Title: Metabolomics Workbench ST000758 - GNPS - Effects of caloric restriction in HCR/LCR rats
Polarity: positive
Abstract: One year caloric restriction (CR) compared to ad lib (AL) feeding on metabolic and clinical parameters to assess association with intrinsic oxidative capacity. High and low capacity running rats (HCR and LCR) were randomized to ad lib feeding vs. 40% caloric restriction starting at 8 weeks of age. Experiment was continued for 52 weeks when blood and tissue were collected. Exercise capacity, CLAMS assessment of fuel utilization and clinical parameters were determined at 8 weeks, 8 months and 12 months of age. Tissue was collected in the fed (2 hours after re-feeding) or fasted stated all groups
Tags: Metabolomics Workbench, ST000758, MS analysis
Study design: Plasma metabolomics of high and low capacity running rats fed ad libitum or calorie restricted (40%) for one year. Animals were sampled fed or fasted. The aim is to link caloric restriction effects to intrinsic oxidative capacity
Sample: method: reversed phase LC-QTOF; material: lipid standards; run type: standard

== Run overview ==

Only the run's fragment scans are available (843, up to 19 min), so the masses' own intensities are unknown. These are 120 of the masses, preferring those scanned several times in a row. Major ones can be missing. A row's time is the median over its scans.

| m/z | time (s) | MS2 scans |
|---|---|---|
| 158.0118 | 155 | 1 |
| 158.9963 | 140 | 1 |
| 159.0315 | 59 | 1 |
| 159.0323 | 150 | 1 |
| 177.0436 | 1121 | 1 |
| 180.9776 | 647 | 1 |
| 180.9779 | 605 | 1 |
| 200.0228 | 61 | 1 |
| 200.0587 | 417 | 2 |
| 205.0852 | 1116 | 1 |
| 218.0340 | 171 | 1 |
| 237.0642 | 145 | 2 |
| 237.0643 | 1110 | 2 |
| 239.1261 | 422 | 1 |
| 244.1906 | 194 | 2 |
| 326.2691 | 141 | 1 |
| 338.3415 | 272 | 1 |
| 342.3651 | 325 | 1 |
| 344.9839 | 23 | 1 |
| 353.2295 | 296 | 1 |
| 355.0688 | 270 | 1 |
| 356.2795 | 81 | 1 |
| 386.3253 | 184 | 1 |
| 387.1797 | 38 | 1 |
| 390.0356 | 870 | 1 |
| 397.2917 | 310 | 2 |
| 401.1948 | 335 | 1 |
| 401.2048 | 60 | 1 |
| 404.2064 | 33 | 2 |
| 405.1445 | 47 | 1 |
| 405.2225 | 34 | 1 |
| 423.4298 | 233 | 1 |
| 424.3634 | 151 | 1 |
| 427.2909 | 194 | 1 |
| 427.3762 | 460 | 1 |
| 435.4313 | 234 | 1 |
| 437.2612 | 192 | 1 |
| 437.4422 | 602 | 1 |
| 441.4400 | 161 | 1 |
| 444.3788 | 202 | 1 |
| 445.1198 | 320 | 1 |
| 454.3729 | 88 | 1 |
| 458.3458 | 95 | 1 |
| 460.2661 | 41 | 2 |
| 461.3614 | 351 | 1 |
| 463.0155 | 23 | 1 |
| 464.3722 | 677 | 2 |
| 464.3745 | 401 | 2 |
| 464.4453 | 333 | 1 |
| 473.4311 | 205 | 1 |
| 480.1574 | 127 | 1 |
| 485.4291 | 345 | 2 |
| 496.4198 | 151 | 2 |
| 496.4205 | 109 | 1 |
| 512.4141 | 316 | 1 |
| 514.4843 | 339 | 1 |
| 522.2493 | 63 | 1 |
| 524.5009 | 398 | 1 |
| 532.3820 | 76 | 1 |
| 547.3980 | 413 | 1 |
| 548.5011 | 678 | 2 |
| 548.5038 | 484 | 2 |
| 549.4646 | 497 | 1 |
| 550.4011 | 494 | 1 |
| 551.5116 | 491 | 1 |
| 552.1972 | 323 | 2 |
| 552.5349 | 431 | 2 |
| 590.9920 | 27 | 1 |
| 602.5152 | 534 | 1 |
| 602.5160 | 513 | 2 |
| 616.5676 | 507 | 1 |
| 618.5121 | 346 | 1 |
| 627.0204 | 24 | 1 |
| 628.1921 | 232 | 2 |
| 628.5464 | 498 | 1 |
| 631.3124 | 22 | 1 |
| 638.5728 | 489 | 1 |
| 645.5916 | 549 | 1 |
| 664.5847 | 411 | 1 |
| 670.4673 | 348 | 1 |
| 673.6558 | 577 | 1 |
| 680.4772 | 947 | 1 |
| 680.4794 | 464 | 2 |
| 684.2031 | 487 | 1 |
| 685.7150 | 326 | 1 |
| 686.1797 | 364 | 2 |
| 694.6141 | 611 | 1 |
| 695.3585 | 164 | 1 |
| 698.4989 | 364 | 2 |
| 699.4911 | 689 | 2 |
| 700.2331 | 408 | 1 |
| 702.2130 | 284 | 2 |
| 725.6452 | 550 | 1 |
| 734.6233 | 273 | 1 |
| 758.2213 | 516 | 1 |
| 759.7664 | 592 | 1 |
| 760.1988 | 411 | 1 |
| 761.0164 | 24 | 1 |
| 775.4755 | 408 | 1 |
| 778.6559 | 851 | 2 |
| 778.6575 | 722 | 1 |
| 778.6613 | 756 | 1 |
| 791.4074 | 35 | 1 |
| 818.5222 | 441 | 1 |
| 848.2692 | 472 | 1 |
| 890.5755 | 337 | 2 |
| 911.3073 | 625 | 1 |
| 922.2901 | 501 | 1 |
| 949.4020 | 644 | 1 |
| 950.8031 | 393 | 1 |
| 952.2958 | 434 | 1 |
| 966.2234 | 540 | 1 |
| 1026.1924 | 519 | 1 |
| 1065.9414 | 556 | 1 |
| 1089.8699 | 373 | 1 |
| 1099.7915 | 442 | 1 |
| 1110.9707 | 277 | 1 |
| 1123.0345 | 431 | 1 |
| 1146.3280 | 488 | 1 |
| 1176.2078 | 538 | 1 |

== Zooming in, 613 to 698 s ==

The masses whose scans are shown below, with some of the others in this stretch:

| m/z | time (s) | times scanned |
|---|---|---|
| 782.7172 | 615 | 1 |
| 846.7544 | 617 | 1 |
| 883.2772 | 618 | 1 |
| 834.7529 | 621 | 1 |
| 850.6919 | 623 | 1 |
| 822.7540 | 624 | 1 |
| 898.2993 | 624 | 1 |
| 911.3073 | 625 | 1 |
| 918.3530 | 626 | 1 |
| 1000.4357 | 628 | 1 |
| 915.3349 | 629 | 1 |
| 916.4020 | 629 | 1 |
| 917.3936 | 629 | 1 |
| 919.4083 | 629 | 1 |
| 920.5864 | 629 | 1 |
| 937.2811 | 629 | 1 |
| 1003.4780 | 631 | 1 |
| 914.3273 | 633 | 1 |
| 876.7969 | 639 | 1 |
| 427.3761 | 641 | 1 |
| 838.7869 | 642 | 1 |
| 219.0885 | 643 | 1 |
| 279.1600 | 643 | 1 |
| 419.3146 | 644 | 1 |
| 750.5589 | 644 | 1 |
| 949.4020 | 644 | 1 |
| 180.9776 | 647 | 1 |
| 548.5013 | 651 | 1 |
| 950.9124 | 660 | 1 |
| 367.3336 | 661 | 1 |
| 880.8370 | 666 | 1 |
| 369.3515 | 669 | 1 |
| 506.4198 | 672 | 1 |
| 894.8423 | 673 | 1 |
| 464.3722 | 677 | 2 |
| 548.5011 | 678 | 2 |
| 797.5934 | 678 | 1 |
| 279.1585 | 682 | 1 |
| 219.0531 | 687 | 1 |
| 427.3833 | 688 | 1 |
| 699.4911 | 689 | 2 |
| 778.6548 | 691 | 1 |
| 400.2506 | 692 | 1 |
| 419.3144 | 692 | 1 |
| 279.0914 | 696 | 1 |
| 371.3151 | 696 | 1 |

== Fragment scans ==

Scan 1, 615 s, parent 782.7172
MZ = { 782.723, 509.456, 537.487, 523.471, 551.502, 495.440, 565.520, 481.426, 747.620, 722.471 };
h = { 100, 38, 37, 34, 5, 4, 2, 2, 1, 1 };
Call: Best ion formula, uncertain: C48H96NO6+.
Annotated peaks: 481.426 C30H57O4+ | 495.440 C31H59O4+ | 509.456 C32H61O4+ | 523.471 C33H63O4+ | 537.487 C34H65O4+ | 551.502 C35H67O4+ | 565.520 C36H69O4+ | 782.723 C48H96NO6+ precursor

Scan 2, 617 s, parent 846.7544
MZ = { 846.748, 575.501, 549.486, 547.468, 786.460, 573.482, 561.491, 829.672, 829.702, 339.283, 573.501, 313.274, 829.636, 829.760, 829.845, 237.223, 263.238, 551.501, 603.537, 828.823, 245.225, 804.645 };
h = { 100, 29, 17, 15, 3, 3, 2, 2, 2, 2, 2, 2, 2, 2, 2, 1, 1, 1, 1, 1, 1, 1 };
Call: Level 3: TG 50:3 | C53H96O6 | [M+NH4]+.
Annotated peaks: 263.238 C18H31O+ | 313.274 C19H37O3+ | 549.486 C35H65O4+ | 551.501 C35H67O4+ | 561.491 C36H65O4+ | 575.501 C37H67O4+ | 846.748 C53H100NO6+ precursor

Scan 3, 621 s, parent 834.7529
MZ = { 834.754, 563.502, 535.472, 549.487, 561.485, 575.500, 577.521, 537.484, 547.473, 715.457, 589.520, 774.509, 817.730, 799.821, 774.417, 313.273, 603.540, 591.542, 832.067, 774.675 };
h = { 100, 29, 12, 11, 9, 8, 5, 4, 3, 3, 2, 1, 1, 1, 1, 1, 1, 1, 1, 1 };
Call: Lipid: TG 49:2 (C52H96O6, [M+NH4]+). Sum composition; the individual chains are not resolved.
Annotated peaks: 535.472 C34H63O4+ | 547.473 C35H63O4+ | 549.487 C35H65O4+ | 561.485 C36H65O4+ | 563.502 C36H67O4+ | 575.500 C37H67O4+ | 577.521 C37H69O4+ | 589.520 C38H69O4+ | 817.730 C52H97O6+ (loss of NH3) | 834.754 C52H100NO6+ precursor

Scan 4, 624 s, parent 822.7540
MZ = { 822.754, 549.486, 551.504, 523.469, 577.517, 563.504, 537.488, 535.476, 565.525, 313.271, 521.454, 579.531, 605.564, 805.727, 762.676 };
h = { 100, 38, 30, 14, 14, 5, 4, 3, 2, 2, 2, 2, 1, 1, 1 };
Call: triacylglycerol; TG 48:1; C51H96O6; [M+NH4]+.
Annotated peaks: 521.454 C33H61O4+ | 537.488 C34H65O4+ | 549.486 C35H65O4+ | 551.504 C35H67O4+ | 563.504 C36H67O4+ | 577.517 C37H69O4+ | 822.754 C51H100NO6+ precursor

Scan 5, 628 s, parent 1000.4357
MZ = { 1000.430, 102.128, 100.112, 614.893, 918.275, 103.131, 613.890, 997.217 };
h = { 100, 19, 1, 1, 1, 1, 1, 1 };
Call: Fragments with one fitting formula: 102.128 C6H16N+, 100.112 C6H14N+.

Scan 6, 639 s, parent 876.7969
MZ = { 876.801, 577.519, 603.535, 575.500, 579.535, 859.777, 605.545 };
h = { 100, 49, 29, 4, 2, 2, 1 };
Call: Level 3: TG 52:2 | C55H102O6 | [M+NH4]+.
Annotated peaks: 577.519 C37H69O4+ | 603.535 C39H71O4+ | 876.801 C55H106NO6+ precursor

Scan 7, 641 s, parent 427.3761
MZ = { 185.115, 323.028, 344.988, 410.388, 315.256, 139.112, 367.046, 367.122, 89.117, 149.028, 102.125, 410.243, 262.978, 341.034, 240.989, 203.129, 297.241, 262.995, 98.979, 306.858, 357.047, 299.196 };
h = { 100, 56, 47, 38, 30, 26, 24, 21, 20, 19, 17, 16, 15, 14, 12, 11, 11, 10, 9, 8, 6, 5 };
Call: Best ion formula, uncertain: C26H51O4+.

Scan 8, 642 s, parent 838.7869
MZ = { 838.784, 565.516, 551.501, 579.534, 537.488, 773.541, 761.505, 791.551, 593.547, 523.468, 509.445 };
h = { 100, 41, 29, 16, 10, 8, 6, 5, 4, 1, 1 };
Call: Level 3: TG 49:0 | C52H100O6 | [M+NH4]+.
Annotated peaks: 537.488 C34H65O4+ | 551.501 C35H67O4+ | 565.516 C36H69O4+ | 579.534 C37H71O4+ | 593.547 C38H73O4+ | 838.784 C52H104NO6+ precursor

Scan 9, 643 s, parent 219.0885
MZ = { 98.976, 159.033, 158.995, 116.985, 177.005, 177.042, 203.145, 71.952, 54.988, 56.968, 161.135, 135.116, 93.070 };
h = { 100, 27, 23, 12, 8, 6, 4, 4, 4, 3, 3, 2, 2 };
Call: Reads as metal adduct ion. (p = 0.71)

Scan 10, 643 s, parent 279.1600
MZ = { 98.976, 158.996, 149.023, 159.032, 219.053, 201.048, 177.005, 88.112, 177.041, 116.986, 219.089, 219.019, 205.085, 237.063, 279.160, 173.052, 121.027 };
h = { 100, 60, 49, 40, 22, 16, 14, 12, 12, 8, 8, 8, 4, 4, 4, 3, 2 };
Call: Likely calcium adduct ion: CaC10H27N2O4+. (p = 0.73)

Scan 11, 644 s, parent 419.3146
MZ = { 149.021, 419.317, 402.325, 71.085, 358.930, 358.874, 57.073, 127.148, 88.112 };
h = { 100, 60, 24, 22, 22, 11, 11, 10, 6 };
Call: C26H43O4+; most likely C26H42O4 as [M+H]+. No structure assigned.

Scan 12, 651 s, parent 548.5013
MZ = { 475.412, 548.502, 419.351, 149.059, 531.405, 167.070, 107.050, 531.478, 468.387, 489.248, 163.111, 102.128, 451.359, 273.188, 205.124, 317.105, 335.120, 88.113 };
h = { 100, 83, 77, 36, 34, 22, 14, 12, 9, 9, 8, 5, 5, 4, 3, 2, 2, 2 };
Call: Likely Irganox 1076, CCCCCCCCCCCCCCCCCCOC(=O)CCc1cc(C(C)(C)C)c(O)c(C(C)(C)C)c1 or a close isomer (C35H62O3, [M+NH4]+). (p = 0.85). Class: Fatty Acyls.
Annotated peaks: 107.050 C7H7O+ | 149.059 C9H9O2+ | 163.111 C11H15O+ | 167.070 C9H11O3+ | 419.351 C27H47O3+ | 475.412 C31H55O3+ (loss of C4H11N) | 531.478 C35H63O3+ (loss of NH3) | 548.502 C35H66NO3+ precursor
Possible structures for C35H62O3 [M+NH4]+ (probability): Irganox 1076, CCCCCCCCCCCCCCCCCCOC(=O)CCc1cc(C(C)(C)C)c(O)c(C(C)(C)C)c1: 0.38 | octadecyl 3-(2,3-ditert-butyl-4-hydroxyphenyl)propanoate, CCCCCCCCCCCCCCCCCCOC(=O)CCc1ccc(O)c(C(C)(C)C)c1C(C)(C)C: 0.03 | not listed: 0.59

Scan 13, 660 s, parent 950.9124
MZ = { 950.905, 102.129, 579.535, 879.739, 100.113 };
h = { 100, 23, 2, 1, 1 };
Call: Best ion formula, uncertain: C60H120NO6+. A better scan would help confirm this. (p = 0.80).
Annotated peaks: 579.535 C37H71O4+ | 950.905 C60H120NO6+ precursor

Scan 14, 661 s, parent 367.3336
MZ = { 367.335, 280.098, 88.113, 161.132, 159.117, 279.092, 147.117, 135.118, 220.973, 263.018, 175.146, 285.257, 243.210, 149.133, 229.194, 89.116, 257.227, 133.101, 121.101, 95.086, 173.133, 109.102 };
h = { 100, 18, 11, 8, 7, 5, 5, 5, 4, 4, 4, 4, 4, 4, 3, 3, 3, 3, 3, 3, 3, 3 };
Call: Fragments with one fitting formula: 161.132 C12H17+, 159.117 C12H15+, 149.133 C11H17+, 147.117 C11H15+, 133.101 C10H13+, 121.101 C9H13+, 109.102 C8H13+, 95.086 C7H11+.

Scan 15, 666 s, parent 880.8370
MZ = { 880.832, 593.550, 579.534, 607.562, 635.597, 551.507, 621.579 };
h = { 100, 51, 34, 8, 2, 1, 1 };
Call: triacylglycerol; TG 52:0; C55H106O6; [M+NH4]+.
Annotated peaks: 579.534 C37H71O4+ | 593.550 C38H73O4+ | 635.597 C41H79O4+ | 880.832 C55H110NO6+ precursor

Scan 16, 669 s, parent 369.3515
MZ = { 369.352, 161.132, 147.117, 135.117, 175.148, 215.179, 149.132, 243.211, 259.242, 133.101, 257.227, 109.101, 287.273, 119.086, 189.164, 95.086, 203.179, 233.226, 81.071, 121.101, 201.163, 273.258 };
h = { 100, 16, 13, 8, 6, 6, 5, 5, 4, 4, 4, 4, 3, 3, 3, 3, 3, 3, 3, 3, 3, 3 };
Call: Ion formula C27H45+; adduct and structure open. (p = 1.00). Class: Steroids and steroid derivatives.
Annotated peaks: 95.086 C7H11+ | 109.101 C8H13+ | 119.086 C9H11+ | 121.101 C9H13+ | 133.101 C10H13+ | 135.117 C10H15+ | 147.117 C11H15+ | 149.132 C11H17+ | 161.132 C12H17+ | 175.148 C13H19+ | 189.164 C14H21+ | 201.163 C15H21+ | 203.179 C15H23+ | 215.179 C16H23+ | 233.226 C17H29+ | 243.211 C18H27+ | 257.227 C19H29+ | 259.242 C19H31+ | 273.258 C20H33+ (loss of C7H12) | 287.273 C21H35+ (loss of C6H10) | 369.352 C27H45+ precursor

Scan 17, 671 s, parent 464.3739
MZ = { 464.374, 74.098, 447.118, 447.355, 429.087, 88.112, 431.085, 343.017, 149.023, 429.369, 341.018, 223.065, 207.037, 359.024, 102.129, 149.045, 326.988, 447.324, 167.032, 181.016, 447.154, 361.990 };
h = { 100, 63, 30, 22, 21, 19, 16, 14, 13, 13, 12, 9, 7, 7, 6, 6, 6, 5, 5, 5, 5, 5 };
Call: Best ion formula, uncertain: C28H50NO4+. A better scan would help confirm this. Some main peaks are unassigned, so the spectrum may be mixed.

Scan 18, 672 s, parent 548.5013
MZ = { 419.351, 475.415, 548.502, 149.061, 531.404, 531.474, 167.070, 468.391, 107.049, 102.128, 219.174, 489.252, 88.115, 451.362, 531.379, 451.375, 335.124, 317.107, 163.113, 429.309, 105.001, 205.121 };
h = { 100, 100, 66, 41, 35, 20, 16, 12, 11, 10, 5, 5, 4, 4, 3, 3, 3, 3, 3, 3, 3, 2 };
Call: Tentatively Irganox 1076, CCCCCCCCCCCCCCCCCCOC(=O)CCc1cc(C(C)(C)C)c(O)c(C(C)(C)C)c1 or a related isomer (C35H62O3, [M+NH4]+). A better scan would help confirm this. (p = 0.52).
Annotated peaks: 107.049 C7H7O+ | 167.070 C9H11O3+ | 219.174 C15H23O+ | 419.351 C27H47O3+ | 475.415 C31H55O3+ (loss of C4H11N) | 548.502 C35H66NO3+ precursor
Possible structures for C35H62O3 [M+NH4]+ (probability): Irganox 1076, CCCCCCCCCCCCCCCCCCOC(=O)CCc1cc(C(C)(C)C)c(O)c(C(C)(C)C)c1: 0.44 | not listed: 0.56

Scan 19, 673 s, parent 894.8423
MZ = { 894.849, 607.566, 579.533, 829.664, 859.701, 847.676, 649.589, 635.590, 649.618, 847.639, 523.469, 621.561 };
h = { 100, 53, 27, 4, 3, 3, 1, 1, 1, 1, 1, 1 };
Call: C56H112NO6+; most likely C56H108O6 as [M+NH4]+. No structure assigned. A better scan would help confirm this. (p = 0.78).
Annotated peaks: 579.533 C37H71O4+ | 607.566 C39H75O4+ | 894.849 C56H112NO6+ precursor

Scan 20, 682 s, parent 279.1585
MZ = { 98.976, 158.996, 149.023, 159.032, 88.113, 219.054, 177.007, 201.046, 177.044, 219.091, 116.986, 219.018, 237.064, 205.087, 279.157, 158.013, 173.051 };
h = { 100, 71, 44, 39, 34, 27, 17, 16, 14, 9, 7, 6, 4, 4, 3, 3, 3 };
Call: Likely calcium adduct ion: CaC10H27N2O4+. (p = 0.73)

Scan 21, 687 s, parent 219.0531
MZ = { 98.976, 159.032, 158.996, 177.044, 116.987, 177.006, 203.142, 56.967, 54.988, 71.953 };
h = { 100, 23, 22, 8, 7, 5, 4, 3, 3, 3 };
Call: Reads as metal adduct ion. (p = 0.60)

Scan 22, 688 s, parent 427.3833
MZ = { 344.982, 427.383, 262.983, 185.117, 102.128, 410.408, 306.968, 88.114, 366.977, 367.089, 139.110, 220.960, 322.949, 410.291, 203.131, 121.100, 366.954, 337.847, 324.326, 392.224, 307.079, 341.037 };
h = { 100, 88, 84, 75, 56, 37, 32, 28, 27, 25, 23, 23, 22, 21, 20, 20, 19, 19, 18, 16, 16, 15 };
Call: Fragments with one fitting formula: 102.128 C6H16N+.

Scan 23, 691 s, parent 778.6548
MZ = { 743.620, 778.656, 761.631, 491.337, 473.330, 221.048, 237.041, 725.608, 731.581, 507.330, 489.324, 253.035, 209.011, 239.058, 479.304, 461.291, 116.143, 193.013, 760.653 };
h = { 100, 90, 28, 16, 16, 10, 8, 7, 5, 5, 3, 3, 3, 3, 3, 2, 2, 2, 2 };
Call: Losses from the precursor: NH3 to 761.631, H2O + NH3 to 743.620.

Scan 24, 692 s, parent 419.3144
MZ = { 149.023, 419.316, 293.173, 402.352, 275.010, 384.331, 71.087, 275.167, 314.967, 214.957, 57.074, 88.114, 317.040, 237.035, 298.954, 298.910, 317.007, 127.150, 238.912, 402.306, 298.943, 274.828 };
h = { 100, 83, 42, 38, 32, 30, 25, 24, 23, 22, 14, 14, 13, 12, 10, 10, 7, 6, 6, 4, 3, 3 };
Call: C26H43O4+; most likely C26H42O4 as [M+H]+. No structure assigned.

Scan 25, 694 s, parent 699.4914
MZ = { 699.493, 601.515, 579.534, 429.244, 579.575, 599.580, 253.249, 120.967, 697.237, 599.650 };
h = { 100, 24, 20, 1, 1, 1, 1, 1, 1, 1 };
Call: C37H73NaO8P+; most likely C37H73O8P as [M+Na]+. No structure assigned. (p = 0.80). Class: Glycerophospholipids.
Annotated peaks: 579.534 C35H72NaO4+ | 601.515 C37H70NaO4+ (loss of H3PO4) | 699.493 C37H73NaO8P+ precursor

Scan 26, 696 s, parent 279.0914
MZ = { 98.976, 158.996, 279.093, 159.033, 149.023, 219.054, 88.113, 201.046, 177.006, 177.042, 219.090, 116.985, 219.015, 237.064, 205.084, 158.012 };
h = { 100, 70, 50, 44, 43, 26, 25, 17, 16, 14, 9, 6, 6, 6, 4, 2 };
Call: Reads as metal adduct ion. (p = 0.56)

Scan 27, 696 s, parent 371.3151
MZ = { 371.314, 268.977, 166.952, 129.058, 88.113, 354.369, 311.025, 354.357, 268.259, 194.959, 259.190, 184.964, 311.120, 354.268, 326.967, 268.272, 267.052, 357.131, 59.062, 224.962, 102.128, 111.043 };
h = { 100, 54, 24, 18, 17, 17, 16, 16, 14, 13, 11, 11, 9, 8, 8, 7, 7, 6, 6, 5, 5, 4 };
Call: Fragments with one fitting formula: 102.128 C6H16N+, 88.113 C5H14N+.

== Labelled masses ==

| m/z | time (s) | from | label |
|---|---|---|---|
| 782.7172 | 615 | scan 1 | tentatively C48H96NO6+ |
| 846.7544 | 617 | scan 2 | TG 50:3, C53H96O6 [M+NH4]+ |
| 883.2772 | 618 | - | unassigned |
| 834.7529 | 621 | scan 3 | TG 49:2, C52H96O6 [M+NH4]+ |
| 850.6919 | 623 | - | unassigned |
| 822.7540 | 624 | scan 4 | TG 48:1, C51H96O6 [M+NH4]+ |
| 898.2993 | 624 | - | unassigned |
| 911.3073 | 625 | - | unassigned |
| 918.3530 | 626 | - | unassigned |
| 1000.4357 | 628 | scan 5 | unassigned |
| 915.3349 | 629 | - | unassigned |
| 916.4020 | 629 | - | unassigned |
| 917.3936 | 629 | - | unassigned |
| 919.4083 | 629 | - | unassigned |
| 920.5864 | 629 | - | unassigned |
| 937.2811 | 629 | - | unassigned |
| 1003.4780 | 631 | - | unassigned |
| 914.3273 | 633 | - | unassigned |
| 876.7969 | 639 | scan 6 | TG 52:2, C55H102O6 [M+NH4]+ |
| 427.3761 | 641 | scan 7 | tentatively C26H51O4+ |
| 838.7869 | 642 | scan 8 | TG 49:0, C52H100O6 [M+NH4]+ |
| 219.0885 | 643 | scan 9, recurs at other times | probably a metal adduct ion (perhaps background, or a peak's tail) |
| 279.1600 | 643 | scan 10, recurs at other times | probably a calcium adduct ion (perhaps background, or a peak's tail) |
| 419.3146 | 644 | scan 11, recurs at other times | probably C26H42O4 [M+H]+ (perhaps background, or a peak's tail) |
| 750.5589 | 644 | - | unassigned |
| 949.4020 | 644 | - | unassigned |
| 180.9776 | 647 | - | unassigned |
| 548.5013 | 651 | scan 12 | likely Irganox 1076 or an isomer, C35H62O3 [M+NH4]+, usually a lab contaminant |
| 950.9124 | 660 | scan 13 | tentatively C60H120NO6+ |
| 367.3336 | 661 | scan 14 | unassigned |
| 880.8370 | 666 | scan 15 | TG 52:0, C55H106O6 [M+NH4]+ |
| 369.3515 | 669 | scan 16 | C27H45+ |
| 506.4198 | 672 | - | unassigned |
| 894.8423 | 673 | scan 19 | probably C56H108O6 [M+NH4]+ |
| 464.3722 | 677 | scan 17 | tentatively C28H50NO4+ (the spectrum may be mixed) |
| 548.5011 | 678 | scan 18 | tentatively Irganox 1076 or an isomer, C35H62O3 [M+NH4]+, usually a lab contaminant |
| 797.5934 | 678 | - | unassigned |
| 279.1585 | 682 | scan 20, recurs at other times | probably a calcium adduct ion (perhaps background, or a peak's tail) |
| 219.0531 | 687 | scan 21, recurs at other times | probably a metal adduct ion (perhaps background, or a peak's tail) |
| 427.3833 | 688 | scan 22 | unassigned |
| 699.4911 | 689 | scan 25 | probably C37H73O8P [M+Na]+ |
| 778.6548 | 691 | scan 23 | unassigned |
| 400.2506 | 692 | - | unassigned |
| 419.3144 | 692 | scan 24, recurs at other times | probably C26H42O4 [M+H]+ (perhaps background, or a peak's tail) |
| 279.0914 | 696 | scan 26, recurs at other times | probably a metal adduct ion (perhaps background, or a peak's tail) |
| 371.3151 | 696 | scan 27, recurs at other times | unassigned (perhaps background, or a peak's tail) |